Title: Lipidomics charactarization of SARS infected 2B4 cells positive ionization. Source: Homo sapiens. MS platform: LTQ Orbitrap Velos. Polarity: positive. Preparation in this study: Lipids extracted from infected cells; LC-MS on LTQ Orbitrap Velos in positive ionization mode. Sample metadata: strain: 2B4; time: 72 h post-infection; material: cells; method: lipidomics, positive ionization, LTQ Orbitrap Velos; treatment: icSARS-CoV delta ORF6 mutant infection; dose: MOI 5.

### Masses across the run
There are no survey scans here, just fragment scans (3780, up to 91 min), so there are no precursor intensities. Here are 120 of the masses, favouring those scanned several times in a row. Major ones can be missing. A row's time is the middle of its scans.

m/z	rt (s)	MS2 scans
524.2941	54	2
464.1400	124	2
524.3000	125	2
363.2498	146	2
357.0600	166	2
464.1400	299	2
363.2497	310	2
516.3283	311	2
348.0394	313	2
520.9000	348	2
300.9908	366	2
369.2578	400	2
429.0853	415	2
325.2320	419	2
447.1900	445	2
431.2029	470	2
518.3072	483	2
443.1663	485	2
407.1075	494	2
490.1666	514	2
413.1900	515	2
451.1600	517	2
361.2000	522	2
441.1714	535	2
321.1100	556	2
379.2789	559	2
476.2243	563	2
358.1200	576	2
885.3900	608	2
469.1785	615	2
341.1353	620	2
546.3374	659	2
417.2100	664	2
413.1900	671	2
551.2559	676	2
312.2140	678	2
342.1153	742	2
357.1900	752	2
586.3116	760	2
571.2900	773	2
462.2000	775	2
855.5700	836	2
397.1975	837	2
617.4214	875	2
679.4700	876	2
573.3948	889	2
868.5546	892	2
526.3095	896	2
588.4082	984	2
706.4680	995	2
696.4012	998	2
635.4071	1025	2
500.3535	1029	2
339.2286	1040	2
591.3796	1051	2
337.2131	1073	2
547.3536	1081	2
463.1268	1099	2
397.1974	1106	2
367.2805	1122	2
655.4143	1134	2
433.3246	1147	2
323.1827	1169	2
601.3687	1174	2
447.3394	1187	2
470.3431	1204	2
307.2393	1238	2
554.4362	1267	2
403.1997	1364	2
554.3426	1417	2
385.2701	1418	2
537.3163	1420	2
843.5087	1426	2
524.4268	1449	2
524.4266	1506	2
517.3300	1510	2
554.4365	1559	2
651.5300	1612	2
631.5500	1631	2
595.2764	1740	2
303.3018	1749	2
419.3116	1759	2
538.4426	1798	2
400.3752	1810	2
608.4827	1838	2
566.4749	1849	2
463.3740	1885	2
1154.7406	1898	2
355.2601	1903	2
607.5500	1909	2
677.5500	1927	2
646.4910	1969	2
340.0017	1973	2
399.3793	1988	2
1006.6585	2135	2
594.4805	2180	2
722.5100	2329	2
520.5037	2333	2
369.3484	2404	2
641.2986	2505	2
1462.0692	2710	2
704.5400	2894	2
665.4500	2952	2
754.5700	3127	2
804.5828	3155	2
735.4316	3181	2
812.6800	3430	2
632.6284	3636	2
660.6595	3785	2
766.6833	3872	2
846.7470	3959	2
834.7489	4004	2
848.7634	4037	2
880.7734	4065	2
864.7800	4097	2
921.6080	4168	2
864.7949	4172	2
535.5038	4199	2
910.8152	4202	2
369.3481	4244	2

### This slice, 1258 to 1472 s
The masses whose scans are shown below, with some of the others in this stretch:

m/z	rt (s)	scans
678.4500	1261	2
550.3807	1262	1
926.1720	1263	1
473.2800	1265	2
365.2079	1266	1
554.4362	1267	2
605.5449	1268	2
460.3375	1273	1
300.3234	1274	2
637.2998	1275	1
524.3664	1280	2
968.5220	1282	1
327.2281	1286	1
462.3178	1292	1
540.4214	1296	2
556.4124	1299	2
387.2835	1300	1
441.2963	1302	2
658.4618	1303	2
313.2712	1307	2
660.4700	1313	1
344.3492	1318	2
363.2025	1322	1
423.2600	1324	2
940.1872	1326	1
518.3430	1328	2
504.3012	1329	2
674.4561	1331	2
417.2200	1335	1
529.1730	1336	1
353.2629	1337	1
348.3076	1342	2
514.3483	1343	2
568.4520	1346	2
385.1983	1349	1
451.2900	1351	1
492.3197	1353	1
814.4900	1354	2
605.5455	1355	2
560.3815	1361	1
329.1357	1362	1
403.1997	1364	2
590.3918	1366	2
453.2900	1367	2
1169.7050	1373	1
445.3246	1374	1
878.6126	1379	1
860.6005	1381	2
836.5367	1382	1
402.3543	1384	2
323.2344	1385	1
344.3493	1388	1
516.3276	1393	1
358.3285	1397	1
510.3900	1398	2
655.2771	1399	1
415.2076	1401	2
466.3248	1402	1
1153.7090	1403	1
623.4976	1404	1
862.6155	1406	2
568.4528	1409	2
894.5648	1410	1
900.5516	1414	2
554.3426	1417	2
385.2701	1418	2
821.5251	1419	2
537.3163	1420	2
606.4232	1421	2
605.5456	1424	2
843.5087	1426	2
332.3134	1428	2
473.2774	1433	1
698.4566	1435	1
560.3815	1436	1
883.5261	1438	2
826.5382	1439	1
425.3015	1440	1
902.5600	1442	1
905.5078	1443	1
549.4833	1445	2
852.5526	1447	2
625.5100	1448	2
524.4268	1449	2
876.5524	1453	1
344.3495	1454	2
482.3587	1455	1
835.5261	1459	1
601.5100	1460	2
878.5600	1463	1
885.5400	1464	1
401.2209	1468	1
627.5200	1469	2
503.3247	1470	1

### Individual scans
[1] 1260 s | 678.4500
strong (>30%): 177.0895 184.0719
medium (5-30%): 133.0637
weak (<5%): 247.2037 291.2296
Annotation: Candidate ion formulas, none certain: C38H64NO9+, score 0.26. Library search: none.

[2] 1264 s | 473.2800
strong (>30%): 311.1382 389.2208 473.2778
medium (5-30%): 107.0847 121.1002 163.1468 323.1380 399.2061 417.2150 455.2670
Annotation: Small ions: 163.1468 C12H19+, 121.1002 C9H13+, 107.0847 C8H11+. Formula: undetermined. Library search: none.

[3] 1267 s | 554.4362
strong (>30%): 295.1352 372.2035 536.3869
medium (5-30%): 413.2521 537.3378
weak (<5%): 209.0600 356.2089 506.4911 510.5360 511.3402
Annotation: Ion formula C32H60NO6+; adduct and structure open. A better scan would help confirm this.

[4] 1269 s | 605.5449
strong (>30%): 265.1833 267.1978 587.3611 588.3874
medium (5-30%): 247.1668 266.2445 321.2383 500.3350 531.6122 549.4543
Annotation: Ion formula C39H73O4+; adduct and structure open. A better scan would help confirm this.

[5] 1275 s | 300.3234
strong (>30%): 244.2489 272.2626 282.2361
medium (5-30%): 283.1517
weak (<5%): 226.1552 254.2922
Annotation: Ion formula C19H42NO+; adduct and structure open. A better scan would help confirm this. Some main peaks are unassigned, so the spectrum may be mixed.

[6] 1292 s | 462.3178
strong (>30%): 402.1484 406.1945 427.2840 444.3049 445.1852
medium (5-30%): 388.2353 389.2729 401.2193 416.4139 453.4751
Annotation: Ion formula probably C27H44NO5+. Some main peaks are unassigned, so the spectrum may be mixed.

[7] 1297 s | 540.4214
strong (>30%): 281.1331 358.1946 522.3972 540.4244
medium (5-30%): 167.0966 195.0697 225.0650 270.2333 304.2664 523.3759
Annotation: Ion formula probably C31H58NO6+.

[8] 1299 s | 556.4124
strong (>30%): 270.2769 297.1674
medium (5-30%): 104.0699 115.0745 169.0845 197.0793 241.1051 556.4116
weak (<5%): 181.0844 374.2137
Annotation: Small ions: 115.0745 C6H11O2+, 104.0699 C4H10NO2+. Formula: undetermined. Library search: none.

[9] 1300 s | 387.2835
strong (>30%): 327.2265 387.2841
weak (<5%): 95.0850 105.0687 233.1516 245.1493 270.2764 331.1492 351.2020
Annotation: Candidate ion formulas, none certain: C23H40NaO3+, score 0.11. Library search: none.

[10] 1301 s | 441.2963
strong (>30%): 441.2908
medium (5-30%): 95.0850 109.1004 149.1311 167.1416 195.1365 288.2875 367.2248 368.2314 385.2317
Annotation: Small ions: 167.1416 C11H19O+, 149.1311 C11H17+, 109.1004 C8H13+, 95.0850 C7H11+. Formula: undetermined. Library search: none.

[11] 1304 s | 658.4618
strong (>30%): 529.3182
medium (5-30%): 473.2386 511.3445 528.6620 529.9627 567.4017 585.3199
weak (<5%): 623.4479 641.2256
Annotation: Ion formula C39H64NO7+; adduct and structure open. A better scan would help confirm this.

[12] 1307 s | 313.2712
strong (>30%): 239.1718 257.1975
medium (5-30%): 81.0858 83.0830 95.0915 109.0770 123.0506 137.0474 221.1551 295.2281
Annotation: Ion formula probably C19H37O3+. A better scan would help confirm this. Some main peaks are unassigned, so the spectrum may be mixed.

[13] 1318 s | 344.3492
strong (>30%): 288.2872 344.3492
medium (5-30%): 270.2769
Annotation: Ion formula probably C21H46NO2+. (p = 0.51).
Annotated peaks: 270.2769 C17H36NO+ loss of C4H10O; 288.2872 C17H38NO2+ loss of C4H8; 344.3492 C21H46NO2+ (precursor)

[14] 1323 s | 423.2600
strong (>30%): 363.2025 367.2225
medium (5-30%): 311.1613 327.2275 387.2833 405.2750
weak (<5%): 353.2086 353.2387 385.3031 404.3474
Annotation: Precursor loses HCl to 387.2833. Candidate ion formulas, none certain: C26H35N2O3+, score 0.18. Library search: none.

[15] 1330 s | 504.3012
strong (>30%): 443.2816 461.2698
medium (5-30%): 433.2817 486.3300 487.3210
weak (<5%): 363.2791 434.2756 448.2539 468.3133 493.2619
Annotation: Ion formula C23H48NNaO7P+; adduct and structure open. A better scan would help confirm this.

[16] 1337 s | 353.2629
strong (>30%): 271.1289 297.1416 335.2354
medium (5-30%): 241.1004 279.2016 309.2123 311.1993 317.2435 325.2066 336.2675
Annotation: Ion formula probably C19H38NaO4+. This ion alone may not settle the call. Some main peaks are unassigned, so the spectrum may be mixed.

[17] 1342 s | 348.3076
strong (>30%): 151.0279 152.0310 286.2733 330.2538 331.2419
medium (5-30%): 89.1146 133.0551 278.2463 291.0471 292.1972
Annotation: Ion formula probably C19H42NO4+. Some main peaks are unassigned, so the spectrum may be mixed.

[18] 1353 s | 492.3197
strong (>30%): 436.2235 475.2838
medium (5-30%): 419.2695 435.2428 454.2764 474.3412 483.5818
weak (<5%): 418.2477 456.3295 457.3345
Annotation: Ion formula probably C28H47NO4P+. This ion alone may not settle the call.

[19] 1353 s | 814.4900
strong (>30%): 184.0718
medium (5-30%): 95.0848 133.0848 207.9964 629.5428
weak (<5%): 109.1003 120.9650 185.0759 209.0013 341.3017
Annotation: Small ions: 133.0848 C6H13O3+, 95.0848 C7H11+. Formula: undetermined. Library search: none.

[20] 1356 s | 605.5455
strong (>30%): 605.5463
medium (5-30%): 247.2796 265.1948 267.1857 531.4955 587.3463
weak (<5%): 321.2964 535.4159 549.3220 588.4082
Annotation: Ion formula C39H73O4+; adduct and structure open. A better scan would help confirm this.

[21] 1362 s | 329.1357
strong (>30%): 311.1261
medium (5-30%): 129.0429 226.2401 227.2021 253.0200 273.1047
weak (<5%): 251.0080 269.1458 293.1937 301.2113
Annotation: Ion formula probably C19H21O5+. (p = 0.55).
Annotated peaks: 311.1261 C19H19O4+ loss of H2O

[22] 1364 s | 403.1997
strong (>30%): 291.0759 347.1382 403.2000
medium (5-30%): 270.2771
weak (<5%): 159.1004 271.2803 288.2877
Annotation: Tentatively Cc1cc2c(c(C(C)(C)C)c1)OP(=O)(O)Oc1c(cc(C)cc1C(C)(C)C)C2 (C23H31O4P, [M+H]+). (p = 0.56).
Structure candidates for C23H31O4P [M+H]+, most likely first: Cc1cc2c(c(C(C)(C)C)c1)OP(=O)(O)Oc1c(cc(C)cc1C(C)(C)C)C2, p=56%; none of these, p=44%
Annotated peaks: 291.0759 C15H16O4P+ loss of C8H16; 347.1382 C19H24O4P+ loss of C4H8; 403.2000 C23H32O4P+ (precursor)

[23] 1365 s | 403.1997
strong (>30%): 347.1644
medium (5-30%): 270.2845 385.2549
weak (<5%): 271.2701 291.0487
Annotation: Ion formula probably C23H32O4P+. A better scan would help confirm this. Some main peaks are unassigned, so the spectrum may be mixed.

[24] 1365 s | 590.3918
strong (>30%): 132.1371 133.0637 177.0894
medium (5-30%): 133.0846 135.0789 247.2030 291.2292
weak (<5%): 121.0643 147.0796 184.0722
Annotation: Small ions: 133.0846 C6H13O3+, 132.1371 C7H18NO+. Formula: undetermined. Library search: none.

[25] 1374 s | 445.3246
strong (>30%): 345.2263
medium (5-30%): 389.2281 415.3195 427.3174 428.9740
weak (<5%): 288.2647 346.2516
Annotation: Candidate ion formulas, none certain: C23H45N2O6+, score 0.12. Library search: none.

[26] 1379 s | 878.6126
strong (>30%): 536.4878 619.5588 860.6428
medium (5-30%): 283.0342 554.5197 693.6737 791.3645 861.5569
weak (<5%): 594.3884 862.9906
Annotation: Ion formula probably C46H88NO14+. This ion alone may not settle the call. Some main peaks are unassigned, so the spectrum may be mixed.

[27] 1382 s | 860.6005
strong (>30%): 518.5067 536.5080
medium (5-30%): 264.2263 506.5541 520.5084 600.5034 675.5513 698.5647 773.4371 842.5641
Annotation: Ion formula C46H86NO13+; adduct and structure open. A better scan would help confirm this.

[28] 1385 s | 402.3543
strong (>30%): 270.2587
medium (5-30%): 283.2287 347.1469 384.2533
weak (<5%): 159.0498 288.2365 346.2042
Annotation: Ion formula probably C23H48NO4+. A better scan would help confirm this. Some main peaks are unassigned, so the spectrum may be mixed.

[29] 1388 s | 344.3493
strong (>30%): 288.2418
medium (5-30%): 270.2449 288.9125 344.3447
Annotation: Ion formula probably C21H46NO2+. Some main peaks are unassigned, so the spectrum may be mixed.

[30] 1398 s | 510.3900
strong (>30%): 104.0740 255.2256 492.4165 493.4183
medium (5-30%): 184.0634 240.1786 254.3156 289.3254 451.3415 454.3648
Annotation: Ion formula probably C26H57NO6P+. A better scan would help confirm this.

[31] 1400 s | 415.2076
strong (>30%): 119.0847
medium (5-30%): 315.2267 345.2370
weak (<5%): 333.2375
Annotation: Ion formula probably C24H31O6+. (p = 0.55).
Annotated peaks: 119.0847 C9H11+

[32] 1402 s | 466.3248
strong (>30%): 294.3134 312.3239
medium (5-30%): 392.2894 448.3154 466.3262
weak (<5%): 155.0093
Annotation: Likely formula C23H48NO6P ([M+H]+, ion C23H49NO6P+). (p = 0.98). Class: Glycerophospholipids.
Annotated peaks: 294.3134 C20H40N+ loss of C3H9O6P; 312.3239 C20H42NO+ loss of C3H7O5P; 392.2894 C20H43NO4P+ loss of C3H6O2; 448.3154 C23H47NO5P+ loss of H2O; 466.3262 C23H49NO6P+ (precursor)

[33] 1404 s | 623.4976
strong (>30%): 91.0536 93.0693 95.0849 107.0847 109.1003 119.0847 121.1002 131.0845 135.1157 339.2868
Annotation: Likely formula C41H68O5 ([M+H-H2O]+, ion C41H67O4+). (p = 0.95). Class: Glycerolipids.
Annotated peaks: 91.0536 C7H7+; 93.0693 C7H9+; 95.0849 C7H11+; 107.0847 C8H11+; 109.1003 C8H13+; 119.0847 C9H11+; 121.1002 C9H13+; 131.0845 C10H11+; 135.1157 C10H15+; 339.2868 C21H39O3+

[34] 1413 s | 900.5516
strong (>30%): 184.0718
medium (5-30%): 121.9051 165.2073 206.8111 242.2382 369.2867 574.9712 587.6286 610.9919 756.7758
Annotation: Ion formula probably C47H83NO13P+. This ion alone may not settle the call. (p = 0.75).
Annotated peaks: 184.0718 C5H15NO4P+

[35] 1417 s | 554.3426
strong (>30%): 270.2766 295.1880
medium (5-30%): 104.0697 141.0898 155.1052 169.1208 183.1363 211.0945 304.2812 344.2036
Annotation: Candidate ion formulas, none certain: C33H48NO6+, score 0.82. If C33H48NO6+: fragment formulas: 344.2036 C17H30NO6+, 304.2812 C17H38NO3+, 295.1880 C17H27O4+, 270.2766 C17H36NO+, 211.0945 C11H15O4+, 183.1363 C11H19O2+, 169.1208 C10H17O2+, 155.1052 C9H15O2+, 141.0898 C8H13O2+, 104.0697 C4H10NO2+. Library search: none.

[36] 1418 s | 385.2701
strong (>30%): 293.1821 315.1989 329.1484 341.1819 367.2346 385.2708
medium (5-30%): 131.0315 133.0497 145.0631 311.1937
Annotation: Ion formula probably C25H37O3+. A better scan would help confirm this. Some main peaks are unassigned, so the spectrum may be mixed.

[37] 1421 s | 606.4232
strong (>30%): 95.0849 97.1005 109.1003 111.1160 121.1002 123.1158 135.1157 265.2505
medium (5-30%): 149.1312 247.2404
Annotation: Small ions: 149.1312 C11H17+, 135.1157 C10H15+, 123.1158 C9H15+, 121.1002 C9H13+, 111.1160 C8H15+, 109.1003 C8H13+, 97.1005 C7H13+, 95.0849 C7H11+. Candidate ion formulas, none certain: C35H61NO5P+, score 0.20. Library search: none.

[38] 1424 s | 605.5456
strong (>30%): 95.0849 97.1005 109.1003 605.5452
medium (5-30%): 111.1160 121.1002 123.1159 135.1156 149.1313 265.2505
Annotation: Likely formula C39H74O5 ([M+H-H2O]+, ion C39H73O4+). (p = 0.95). Class: Glycerolipids.
Annotated peaks: 95.0849 C7H11+; 97.1005 C7H13+; 109.1003 C8H13+; 111.1160 C8H15+; 121.1002 C9H13+; 123.1159 C9H15+; 135.1156 C10H15+; 149.1313 C11H17+; 265.2505 C18H33O+; 605.5452 C39H73O4+ (precursor)

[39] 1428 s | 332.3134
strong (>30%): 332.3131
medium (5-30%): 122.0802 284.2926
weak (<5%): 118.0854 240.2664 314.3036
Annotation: Ion formula probably C19H42NO3+. (p = 0.62).
Annotated peaks: 118.0854 C5H12NO2+; 122.0802 C4H12NO3+; 240.2664 C16H34N+ loss of C3H8O3; 284.2926 C18H38NO+ loss of CH4O2; 314.3036 C19H40NO2+ loss of H2O; 332.3131 C19H42NO3+ (precursor)

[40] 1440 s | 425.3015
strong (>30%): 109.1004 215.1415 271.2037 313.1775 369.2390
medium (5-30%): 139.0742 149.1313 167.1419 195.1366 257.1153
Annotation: Ion formula C28H41O3+; adduct and structure open. (p = 0.93).
Annotated peaks: 109.1004 C8H13+; 139.0742 C8H11O2+; 149.1313 C11H17+; 167.1419 C11H19O+; 195.1366 C12H19O2+; 215.1415 C15H19O+; 257.1153 C16H17O3+ loss of C12H24; 271.2037 C19H27O+ loss of C9H14O2; 313.1775 C20H25O3+ loss of C8H16; 369.2390 C24H33O3+ loss of C4H8

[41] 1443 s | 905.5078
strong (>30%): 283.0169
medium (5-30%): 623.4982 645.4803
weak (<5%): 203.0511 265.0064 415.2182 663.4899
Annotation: Lipid PI 38:6 (C47H79O13P, [M+Na]+); chains and positions are not fixed. (p = 0.98).
Annotated peaks: 265.0064 C6H11NaO8P+; 283.0169 C6H13NaO9P+

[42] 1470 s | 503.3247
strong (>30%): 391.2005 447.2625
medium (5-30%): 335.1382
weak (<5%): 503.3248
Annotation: Likely formula C30H47O4P ([M+H]+, ion C30H48O4P+). (p = 0.97).
Annotated peaks: 335.1382 C18H24O4P+ loss of C12H24; 391.2005 C22H32O4P+ loss of C8H16; 447.2625 C26H40O4P+ loss of C4H8; 503.3248 C30H48O4P+ (precursor)

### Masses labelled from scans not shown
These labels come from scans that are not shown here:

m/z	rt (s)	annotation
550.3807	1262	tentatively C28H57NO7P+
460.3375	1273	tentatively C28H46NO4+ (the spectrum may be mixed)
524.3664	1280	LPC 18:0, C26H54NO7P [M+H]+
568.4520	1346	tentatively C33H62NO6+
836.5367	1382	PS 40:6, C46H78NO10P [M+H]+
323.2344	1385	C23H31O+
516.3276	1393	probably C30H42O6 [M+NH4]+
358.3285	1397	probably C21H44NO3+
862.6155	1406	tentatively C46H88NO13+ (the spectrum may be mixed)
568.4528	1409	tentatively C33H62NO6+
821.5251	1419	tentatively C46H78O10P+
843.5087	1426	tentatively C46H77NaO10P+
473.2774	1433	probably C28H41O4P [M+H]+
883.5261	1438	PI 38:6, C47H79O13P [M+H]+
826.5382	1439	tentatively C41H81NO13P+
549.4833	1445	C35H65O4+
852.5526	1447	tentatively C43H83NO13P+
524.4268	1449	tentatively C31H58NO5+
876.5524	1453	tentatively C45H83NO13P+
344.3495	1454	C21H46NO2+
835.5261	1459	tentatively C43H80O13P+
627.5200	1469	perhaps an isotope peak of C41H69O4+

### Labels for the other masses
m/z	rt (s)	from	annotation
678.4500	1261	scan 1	no label
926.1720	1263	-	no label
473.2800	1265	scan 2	no label
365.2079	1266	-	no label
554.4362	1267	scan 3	probably C32H60NO6+
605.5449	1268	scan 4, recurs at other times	probably C39H73O4+ (perhaps background, or a peak's tail)
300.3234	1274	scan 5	probably C19H42NO+ (the spectrum may be mixed)
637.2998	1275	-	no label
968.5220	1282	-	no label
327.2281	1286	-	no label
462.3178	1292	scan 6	tentatively C27H44NO5+ (the spectrum may be mixed)
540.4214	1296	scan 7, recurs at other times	tentatively C31H58NO6+ (perhaps background, or a peak's tail)
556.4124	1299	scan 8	no label
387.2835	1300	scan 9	no label
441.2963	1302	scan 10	no label
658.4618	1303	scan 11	probably C39H64NO7+
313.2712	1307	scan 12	tentatively C19H37O3+ (the spectrum may be mixed)
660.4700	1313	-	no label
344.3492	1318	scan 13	tentatively C21H46NO2+
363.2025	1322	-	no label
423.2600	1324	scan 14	no label
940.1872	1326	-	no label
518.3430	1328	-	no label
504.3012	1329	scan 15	probably C23H48NNaO7P+
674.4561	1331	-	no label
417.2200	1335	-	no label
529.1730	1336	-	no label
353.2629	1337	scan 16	tentatively C19H38NaO4+ (the spectrum may be mixed)
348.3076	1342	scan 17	tentatively C19H42NO4+ (the spectrum may be mixed)
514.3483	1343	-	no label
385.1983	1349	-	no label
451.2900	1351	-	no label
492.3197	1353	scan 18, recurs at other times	tentatively C28H47NO4P+ (perhaps background, or a peak's tail)
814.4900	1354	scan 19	no label
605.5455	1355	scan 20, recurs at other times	probably C39H73O4+ (perhaps background, or a peak's tail)
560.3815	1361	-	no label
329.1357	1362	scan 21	tentatively C19H21O5+
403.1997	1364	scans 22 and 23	tentatively Cc1cc2c(c(C(C)(C)C)c1)OP(=O)(O)Oc1c(cc(C)cc1C(C)(C)C)C2, C23H31O4P [M+H]+
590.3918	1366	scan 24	no label
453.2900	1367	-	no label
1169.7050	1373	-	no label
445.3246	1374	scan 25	no label
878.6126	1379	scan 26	tentatively C46H88NO14+ (the spectrum may be mixed)
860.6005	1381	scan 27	probably C46H86NO13+
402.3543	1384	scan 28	tentatively C23H48NO4+ (the spectrum may be mixed)
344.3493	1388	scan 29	tentatively C21H46NO2+ (the spectrum may be mixed)
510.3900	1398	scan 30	tentatively C26H57NO6P+
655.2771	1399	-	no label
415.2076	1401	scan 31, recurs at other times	tentatively C24H31O6+ (perhaps background, or a peak's tail)
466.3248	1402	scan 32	probably C23H48NO6P [M+H]+
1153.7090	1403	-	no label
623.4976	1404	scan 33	probably C41H68O5 [M+H-H2O]+
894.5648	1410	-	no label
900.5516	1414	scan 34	tentatively C47H83NO13P+
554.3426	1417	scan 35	no label
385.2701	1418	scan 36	tentatively C25H37O3+ (the spectrum may be mixed)
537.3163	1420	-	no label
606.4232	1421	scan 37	no label
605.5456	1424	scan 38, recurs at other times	probably C39H74O5 [M+H-H2O]+ (perhaps background, or a peak's tail)
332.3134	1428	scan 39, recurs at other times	tentatively C19H42NO3+ (perhaps background, or a peak's tail)
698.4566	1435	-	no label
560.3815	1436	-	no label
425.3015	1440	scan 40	C28H41O3+
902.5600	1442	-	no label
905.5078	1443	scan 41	PI 38:6, C47H79O13P [M+Na]+
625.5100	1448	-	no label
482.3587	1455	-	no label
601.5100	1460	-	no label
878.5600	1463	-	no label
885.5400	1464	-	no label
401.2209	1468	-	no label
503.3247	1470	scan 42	probably C30H47O4P [M+H]+